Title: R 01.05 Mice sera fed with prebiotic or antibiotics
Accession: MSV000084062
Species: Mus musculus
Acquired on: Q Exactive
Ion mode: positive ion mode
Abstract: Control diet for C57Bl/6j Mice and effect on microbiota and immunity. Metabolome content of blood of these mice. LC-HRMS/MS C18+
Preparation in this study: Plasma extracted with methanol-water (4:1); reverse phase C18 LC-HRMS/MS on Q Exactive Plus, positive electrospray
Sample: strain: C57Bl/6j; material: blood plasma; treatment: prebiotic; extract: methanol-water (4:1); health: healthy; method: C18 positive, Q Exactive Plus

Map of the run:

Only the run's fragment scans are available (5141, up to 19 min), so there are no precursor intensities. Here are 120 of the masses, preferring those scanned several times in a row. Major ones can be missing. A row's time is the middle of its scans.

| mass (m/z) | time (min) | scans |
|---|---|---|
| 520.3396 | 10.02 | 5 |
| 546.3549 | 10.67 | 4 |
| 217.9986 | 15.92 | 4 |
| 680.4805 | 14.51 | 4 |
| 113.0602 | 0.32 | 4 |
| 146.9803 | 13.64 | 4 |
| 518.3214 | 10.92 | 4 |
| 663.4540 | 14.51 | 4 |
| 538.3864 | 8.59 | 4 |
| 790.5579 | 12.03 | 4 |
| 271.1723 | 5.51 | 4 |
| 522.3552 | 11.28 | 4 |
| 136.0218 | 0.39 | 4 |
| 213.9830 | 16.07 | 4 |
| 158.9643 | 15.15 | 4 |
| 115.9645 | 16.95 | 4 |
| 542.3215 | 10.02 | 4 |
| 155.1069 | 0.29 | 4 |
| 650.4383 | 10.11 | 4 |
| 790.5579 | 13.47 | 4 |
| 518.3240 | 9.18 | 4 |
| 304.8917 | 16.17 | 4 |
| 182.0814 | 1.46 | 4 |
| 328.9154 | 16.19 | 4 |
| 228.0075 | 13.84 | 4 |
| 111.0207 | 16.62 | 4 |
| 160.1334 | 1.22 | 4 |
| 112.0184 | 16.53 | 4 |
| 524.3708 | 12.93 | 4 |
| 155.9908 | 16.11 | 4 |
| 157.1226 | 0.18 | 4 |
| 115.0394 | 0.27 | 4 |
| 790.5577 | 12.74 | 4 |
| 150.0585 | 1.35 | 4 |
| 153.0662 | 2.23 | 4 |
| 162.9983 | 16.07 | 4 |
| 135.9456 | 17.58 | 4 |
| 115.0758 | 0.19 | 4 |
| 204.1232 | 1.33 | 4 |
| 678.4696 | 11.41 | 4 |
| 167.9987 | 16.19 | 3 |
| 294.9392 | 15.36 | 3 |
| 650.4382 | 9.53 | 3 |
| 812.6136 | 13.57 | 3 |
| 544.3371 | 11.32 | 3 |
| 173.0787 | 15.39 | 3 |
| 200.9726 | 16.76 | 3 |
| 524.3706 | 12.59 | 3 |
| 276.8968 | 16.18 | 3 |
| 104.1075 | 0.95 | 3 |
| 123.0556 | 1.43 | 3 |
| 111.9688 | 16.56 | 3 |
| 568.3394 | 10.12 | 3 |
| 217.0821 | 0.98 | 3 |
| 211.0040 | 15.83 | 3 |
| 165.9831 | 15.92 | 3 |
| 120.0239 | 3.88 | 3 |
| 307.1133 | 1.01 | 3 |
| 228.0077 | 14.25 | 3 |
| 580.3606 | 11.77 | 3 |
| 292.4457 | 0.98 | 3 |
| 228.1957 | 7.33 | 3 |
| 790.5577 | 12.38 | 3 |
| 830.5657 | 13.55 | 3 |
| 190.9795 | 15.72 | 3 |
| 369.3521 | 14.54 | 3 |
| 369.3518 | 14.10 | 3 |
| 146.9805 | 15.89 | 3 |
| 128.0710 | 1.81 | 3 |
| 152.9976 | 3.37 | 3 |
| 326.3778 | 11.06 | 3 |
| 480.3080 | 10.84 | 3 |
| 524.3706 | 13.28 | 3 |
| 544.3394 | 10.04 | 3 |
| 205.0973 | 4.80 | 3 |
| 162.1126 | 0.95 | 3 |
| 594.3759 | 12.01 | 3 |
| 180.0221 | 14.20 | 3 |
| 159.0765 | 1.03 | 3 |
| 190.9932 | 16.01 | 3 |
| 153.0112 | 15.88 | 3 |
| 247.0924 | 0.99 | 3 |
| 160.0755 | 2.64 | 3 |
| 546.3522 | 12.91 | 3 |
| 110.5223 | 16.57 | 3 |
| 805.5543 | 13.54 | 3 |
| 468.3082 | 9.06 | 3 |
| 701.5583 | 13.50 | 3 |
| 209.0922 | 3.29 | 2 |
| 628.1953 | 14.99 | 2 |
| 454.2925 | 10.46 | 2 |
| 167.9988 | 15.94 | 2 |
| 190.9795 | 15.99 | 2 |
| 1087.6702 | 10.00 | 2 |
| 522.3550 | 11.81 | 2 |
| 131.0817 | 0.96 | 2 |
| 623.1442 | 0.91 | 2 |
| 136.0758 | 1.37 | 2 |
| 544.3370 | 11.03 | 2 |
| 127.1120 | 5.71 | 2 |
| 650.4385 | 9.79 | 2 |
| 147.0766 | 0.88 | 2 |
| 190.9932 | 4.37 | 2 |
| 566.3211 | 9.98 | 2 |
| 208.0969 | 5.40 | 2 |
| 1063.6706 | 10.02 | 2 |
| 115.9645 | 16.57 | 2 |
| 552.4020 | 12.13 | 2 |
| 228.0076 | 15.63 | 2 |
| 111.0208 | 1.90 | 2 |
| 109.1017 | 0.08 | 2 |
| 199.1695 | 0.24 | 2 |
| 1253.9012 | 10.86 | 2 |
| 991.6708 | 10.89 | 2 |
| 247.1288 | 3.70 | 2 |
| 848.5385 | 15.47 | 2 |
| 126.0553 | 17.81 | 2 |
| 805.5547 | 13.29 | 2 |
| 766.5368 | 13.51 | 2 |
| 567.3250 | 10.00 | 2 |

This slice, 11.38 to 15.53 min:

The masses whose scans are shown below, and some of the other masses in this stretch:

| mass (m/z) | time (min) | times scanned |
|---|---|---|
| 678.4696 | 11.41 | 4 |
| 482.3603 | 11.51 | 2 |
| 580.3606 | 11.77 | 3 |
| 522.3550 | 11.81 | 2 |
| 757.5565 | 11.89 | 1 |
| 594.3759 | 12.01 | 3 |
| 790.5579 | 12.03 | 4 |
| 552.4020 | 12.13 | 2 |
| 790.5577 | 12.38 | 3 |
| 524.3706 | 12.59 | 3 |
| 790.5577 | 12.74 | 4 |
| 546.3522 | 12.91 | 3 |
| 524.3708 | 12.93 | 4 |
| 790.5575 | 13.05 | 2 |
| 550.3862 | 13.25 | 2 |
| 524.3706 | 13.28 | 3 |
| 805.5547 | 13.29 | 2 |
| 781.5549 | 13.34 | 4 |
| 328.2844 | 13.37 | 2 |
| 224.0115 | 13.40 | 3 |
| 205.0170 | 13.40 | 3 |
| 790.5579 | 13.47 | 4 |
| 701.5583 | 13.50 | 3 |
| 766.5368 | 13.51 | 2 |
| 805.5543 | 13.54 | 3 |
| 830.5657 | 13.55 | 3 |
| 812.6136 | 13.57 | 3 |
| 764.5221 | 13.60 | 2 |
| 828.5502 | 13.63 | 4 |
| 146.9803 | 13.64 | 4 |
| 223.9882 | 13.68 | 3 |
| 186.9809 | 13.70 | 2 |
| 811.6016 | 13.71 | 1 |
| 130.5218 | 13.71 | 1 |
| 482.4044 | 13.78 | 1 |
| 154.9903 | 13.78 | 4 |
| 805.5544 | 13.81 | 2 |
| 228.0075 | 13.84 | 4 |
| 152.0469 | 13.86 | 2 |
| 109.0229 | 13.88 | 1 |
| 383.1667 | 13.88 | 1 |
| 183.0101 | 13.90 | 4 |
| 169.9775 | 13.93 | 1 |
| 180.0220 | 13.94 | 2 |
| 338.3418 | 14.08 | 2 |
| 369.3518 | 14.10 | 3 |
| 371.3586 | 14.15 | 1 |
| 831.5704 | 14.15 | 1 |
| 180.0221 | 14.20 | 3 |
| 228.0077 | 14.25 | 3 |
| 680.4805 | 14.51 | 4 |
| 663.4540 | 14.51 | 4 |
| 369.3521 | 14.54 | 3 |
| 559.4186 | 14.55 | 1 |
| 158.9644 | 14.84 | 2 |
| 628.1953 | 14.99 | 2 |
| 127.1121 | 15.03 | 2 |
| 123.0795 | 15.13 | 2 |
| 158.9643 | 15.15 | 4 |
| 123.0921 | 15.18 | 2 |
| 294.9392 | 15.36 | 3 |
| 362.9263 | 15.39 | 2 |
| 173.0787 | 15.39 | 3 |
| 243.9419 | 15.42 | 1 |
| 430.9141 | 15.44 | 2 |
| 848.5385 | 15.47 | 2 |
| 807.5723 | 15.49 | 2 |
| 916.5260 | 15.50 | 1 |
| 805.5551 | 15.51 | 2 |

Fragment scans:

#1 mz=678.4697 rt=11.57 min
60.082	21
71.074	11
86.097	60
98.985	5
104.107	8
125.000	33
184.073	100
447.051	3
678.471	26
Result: Assigned product ions: 184.073 C5H15NO4P+, 125.000 C2H6O4P+, 86.097 C5H12N+. Likely formula C35H68NO9P ([M+H]+, ion C35H69NO9P+). Class: Glycerophospholipids.

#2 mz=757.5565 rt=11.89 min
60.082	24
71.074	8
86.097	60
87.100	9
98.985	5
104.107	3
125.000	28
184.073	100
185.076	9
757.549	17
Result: [M+H]+ of PC 34:3, C42H78NO8P. The selected precursor is its M+1 isotope peak.

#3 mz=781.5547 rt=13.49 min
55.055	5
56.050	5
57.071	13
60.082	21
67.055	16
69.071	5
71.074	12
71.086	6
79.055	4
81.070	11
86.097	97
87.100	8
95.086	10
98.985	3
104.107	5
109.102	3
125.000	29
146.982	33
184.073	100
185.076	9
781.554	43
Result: Tentative composition C42H80NNaO8P+. The selected precursor is its M+1 isotope peak.

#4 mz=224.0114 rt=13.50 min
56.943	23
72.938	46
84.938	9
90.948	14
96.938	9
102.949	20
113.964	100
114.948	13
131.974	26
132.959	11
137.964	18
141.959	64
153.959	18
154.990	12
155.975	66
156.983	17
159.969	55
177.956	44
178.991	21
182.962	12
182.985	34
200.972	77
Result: Likely inorganic or metal-containing ion.

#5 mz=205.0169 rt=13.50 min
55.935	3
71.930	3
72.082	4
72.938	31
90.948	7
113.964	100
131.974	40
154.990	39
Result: Likely inorganic or metal-containing ion.

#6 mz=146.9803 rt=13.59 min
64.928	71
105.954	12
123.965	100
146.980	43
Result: Likely inorganic or metal-containing ion.

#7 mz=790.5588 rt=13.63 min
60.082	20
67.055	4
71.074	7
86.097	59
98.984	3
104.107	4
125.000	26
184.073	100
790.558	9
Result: Tentatively the lipid PC 34:2;O2 (C42H80NO10P, [M+H]+).

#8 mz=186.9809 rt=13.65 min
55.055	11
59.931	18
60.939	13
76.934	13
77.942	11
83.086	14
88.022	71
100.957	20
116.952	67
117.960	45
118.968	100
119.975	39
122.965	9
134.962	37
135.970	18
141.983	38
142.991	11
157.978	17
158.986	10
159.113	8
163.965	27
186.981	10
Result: Likely inorganic or metal-containing ion.

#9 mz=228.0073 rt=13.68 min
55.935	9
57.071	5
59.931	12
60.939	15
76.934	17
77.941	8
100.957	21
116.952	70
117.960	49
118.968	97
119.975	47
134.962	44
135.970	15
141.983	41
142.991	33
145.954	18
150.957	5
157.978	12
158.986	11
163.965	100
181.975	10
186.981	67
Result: Likely inorganic or metal-containing ion.

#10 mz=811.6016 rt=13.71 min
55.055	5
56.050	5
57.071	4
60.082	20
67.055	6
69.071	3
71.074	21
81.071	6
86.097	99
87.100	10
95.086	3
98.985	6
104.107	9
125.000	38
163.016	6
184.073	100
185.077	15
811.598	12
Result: No confident formula. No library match.

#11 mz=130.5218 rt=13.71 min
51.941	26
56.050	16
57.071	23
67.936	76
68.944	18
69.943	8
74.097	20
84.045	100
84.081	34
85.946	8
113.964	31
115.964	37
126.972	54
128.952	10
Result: Likely inorganic or metal-containing ion.

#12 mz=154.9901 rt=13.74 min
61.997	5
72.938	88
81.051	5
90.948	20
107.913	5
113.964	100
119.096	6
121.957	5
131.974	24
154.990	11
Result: Likely inorganic or metal-containing ion.

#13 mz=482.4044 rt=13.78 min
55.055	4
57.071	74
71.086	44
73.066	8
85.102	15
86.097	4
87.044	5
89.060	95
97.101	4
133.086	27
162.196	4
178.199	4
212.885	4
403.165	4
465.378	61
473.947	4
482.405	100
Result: Likely formula C25H52O7 ([M+NH4]+, ion C25H56NO7+). Class: Organooxygen compounds.
Ranked candidates for C25H52O7 [M+NH4]+: 48% CCCCCCCCCCCCCOCCOCCOCCOCCOCCOCCO; 7% CC(C)CCCCCCCCCCOCCOCCOCCOCCOCCOCCO; 45% something else

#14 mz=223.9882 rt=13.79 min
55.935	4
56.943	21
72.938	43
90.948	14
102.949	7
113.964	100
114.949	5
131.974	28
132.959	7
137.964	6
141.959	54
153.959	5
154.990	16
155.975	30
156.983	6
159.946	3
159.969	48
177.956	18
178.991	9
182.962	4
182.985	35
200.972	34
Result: Likely inorganic or metal-containing ion.

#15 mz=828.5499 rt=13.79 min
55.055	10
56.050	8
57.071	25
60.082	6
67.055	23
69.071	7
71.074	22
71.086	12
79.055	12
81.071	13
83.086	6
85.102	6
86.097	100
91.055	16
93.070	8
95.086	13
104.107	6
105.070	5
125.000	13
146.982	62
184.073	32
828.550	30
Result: Assigned ions: 146.982 C2H5NaO4P+, 95.086 C7H11+, 91.055 C7H7+, 86.097 C5H12N+, 67.055 C5H7+, 57.071 C4H9+. Likely formula C46H80NO8P ([M+Na]+, ion C46H80NNaO8P+). Class: Glycerophospholipids.

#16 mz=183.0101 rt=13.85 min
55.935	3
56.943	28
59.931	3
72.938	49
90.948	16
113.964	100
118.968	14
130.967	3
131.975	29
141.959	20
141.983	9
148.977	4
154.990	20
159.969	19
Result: Likely inorganic or metal-containing ion.

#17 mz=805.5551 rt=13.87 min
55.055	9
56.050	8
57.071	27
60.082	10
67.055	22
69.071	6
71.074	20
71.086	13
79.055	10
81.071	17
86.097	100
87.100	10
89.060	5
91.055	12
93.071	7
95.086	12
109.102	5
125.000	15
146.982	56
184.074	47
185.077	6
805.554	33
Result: No confident formula. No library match.

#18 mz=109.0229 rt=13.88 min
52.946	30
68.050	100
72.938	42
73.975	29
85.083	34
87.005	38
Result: Likely inorganic or metal-containing ion. This scan alone may not settle the call.

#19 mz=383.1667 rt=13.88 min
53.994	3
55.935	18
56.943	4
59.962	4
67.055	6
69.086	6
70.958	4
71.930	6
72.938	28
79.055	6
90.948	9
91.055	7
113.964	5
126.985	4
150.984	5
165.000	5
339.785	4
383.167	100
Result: No confident formula. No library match.

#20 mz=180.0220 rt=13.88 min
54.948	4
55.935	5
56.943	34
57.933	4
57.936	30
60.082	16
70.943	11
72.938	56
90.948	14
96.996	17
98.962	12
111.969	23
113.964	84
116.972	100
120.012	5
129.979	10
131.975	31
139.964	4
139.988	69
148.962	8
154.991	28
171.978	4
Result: Likely inorganic or metal-containing ion.

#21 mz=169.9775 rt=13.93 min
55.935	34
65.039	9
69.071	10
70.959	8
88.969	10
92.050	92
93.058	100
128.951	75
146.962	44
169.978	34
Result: Likely inorganic or metal-containing ion.

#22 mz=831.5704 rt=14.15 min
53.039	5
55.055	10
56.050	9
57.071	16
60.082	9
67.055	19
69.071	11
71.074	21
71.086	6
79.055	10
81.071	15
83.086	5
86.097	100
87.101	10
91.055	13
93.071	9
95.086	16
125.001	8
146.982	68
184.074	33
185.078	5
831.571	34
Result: Likely the lipid PC 38:5 (C46H82NO8P, [M+Na]+). The selected precursor is its M+1 isotope peak.

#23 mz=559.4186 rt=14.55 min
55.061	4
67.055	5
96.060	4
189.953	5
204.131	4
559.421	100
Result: Tentative composition C29H60NaO8+. Another ion of the same compound would help confirm this.

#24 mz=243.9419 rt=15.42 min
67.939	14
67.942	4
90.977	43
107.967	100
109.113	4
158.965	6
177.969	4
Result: Likely inorganic or metal-containing ion.

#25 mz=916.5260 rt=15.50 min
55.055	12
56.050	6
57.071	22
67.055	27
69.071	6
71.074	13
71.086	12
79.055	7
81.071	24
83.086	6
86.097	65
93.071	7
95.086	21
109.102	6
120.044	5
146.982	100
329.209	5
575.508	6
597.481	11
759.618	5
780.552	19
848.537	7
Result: No confident formula. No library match.

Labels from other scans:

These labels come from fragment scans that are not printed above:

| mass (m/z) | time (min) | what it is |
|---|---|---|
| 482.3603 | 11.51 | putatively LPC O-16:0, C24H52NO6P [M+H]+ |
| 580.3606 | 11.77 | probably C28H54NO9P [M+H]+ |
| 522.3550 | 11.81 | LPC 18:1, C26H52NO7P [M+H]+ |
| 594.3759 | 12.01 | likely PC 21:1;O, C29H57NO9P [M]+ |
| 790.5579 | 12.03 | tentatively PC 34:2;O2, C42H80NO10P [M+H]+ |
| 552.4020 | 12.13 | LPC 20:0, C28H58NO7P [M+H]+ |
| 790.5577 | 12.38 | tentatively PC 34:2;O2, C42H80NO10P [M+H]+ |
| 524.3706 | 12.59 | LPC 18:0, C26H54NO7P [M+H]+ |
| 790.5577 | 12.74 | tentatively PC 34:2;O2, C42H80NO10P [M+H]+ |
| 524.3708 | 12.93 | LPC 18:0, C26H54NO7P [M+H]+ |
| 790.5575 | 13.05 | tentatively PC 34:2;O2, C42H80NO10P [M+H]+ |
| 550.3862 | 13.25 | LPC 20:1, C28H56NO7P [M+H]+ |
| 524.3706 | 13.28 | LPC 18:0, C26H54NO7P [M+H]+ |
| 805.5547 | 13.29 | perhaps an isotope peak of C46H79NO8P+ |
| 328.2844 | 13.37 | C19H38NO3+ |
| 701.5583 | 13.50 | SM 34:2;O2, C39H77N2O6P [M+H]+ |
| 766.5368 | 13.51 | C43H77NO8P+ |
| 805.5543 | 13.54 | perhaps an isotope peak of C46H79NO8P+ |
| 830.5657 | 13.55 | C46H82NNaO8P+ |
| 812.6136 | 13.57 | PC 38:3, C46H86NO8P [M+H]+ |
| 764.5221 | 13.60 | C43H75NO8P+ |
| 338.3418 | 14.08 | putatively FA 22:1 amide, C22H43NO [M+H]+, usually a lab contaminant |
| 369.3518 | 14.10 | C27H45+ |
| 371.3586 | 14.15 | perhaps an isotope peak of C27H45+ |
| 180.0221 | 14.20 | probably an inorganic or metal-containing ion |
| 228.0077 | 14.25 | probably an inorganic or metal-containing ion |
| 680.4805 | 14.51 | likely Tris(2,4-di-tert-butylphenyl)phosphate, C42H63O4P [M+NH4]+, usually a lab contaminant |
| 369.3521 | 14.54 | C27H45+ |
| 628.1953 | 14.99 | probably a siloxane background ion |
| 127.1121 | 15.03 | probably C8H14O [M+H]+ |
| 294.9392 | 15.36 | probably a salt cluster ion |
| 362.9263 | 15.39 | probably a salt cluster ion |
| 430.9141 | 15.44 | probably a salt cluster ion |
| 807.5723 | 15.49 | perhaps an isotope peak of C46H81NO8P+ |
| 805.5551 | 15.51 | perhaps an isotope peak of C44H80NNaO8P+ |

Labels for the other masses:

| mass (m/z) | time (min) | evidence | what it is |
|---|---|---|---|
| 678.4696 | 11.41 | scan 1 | probably C35H68NO9P [M+H]+ |
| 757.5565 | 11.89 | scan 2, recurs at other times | perhaps an isotope peak of C42H79NO8P+ (perhaps background, or a peak's tail) |
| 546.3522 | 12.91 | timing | probably [M+Na]+ of the molecule that gives 524.3708 (LPC 18:0) |
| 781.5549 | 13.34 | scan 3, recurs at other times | perhaps an isotope peak of C42H80NNaO8P+ (perhaps background, or a peak's tail) |
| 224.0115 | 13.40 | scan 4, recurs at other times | probably an inorganic or metal-containing ion (perhaps background, or a peak's tail) |
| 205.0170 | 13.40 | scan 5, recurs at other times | probably an inorganic or metal-containing ion (perhaps background, or a peak's tail) |
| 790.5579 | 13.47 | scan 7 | tentatively PC 34:2;O2, C42H80NO10P [M+H]+ |
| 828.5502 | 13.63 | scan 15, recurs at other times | probably C46H80NO8P [M+Na]+ (perhaps background, or a peak's tail) |
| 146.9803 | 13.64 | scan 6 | probably an inorganic or metal-containing ion |
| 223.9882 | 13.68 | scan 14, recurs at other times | probably an inorganic or metal-containing ion (perhaps background, or a peak's tail) |
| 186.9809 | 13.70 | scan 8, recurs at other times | probably an inorganic or metal-containing ion (perhaps background, or a peak's tail) |
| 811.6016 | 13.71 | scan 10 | unknown |
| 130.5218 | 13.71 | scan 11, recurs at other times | probably an inorganic or metal-containing ion (perhaps background, or a peak's tail) |
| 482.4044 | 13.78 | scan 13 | probably C25H52O7 [M+NH4]+ |
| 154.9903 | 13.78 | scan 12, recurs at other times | probably an inorganic or metal-containing ion (perhaps background, or a peak's tail) |
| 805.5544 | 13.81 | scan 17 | unknown |
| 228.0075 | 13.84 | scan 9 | probably an inorganic or metal-containing ion |
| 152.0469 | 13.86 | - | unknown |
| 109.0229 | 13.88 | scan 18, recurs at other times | probably an inorganic or metal-containing ion (perhaps background, or a peak's tail) |
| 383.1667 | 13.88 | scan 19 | unknown |
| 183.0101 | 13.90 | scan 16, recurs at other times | probably an inorganic or metal-containing ion (perhaps background, or a peak's tail) |
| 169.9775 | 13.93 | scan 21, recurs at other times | probably an inorganic or metal-containing ion (perhaps background, or a peak's tail) |
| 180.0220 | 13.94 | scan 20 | probably an inorganic or metal-containing ion |
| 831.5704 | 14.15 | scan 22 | perhaps an isotope peak of C46H82NNaO8P+ |
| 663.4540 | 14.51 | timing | probably [M+H]+ of the molecule that gives 680.4805 (likely Tris(2,4-di-tert-butylphenyl)phosphate), usually a lab contaminant |
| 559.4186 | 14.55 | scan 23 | tentatively C29H60NaO8+ |
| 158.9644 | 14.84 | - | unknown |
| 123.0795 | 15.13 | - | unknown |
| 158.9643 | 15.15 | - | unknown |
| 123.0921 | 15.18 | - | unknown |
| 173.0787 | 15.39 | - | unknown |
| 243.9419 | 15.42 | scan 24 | probably an inorganic or metal-containing ion |
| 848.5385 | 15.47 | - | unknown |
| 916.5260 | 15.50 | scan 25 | unknown |

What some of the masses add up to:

- At 12.93 min, 2 masses probably come from one molecule, LPC 18:0 (C26H54NO7P): 524.3708 [M+H]+ and 546.3522 [M+Na]+.
- At 14.51 min, 2 masses probably come from one molecule, likely Tris(2,4-di-tert-butylphenyl)phosphate (C42H63O4P), usually a lab contaminant: 680.4805 [M+NH4]+ and 663.4540 [M+H]+.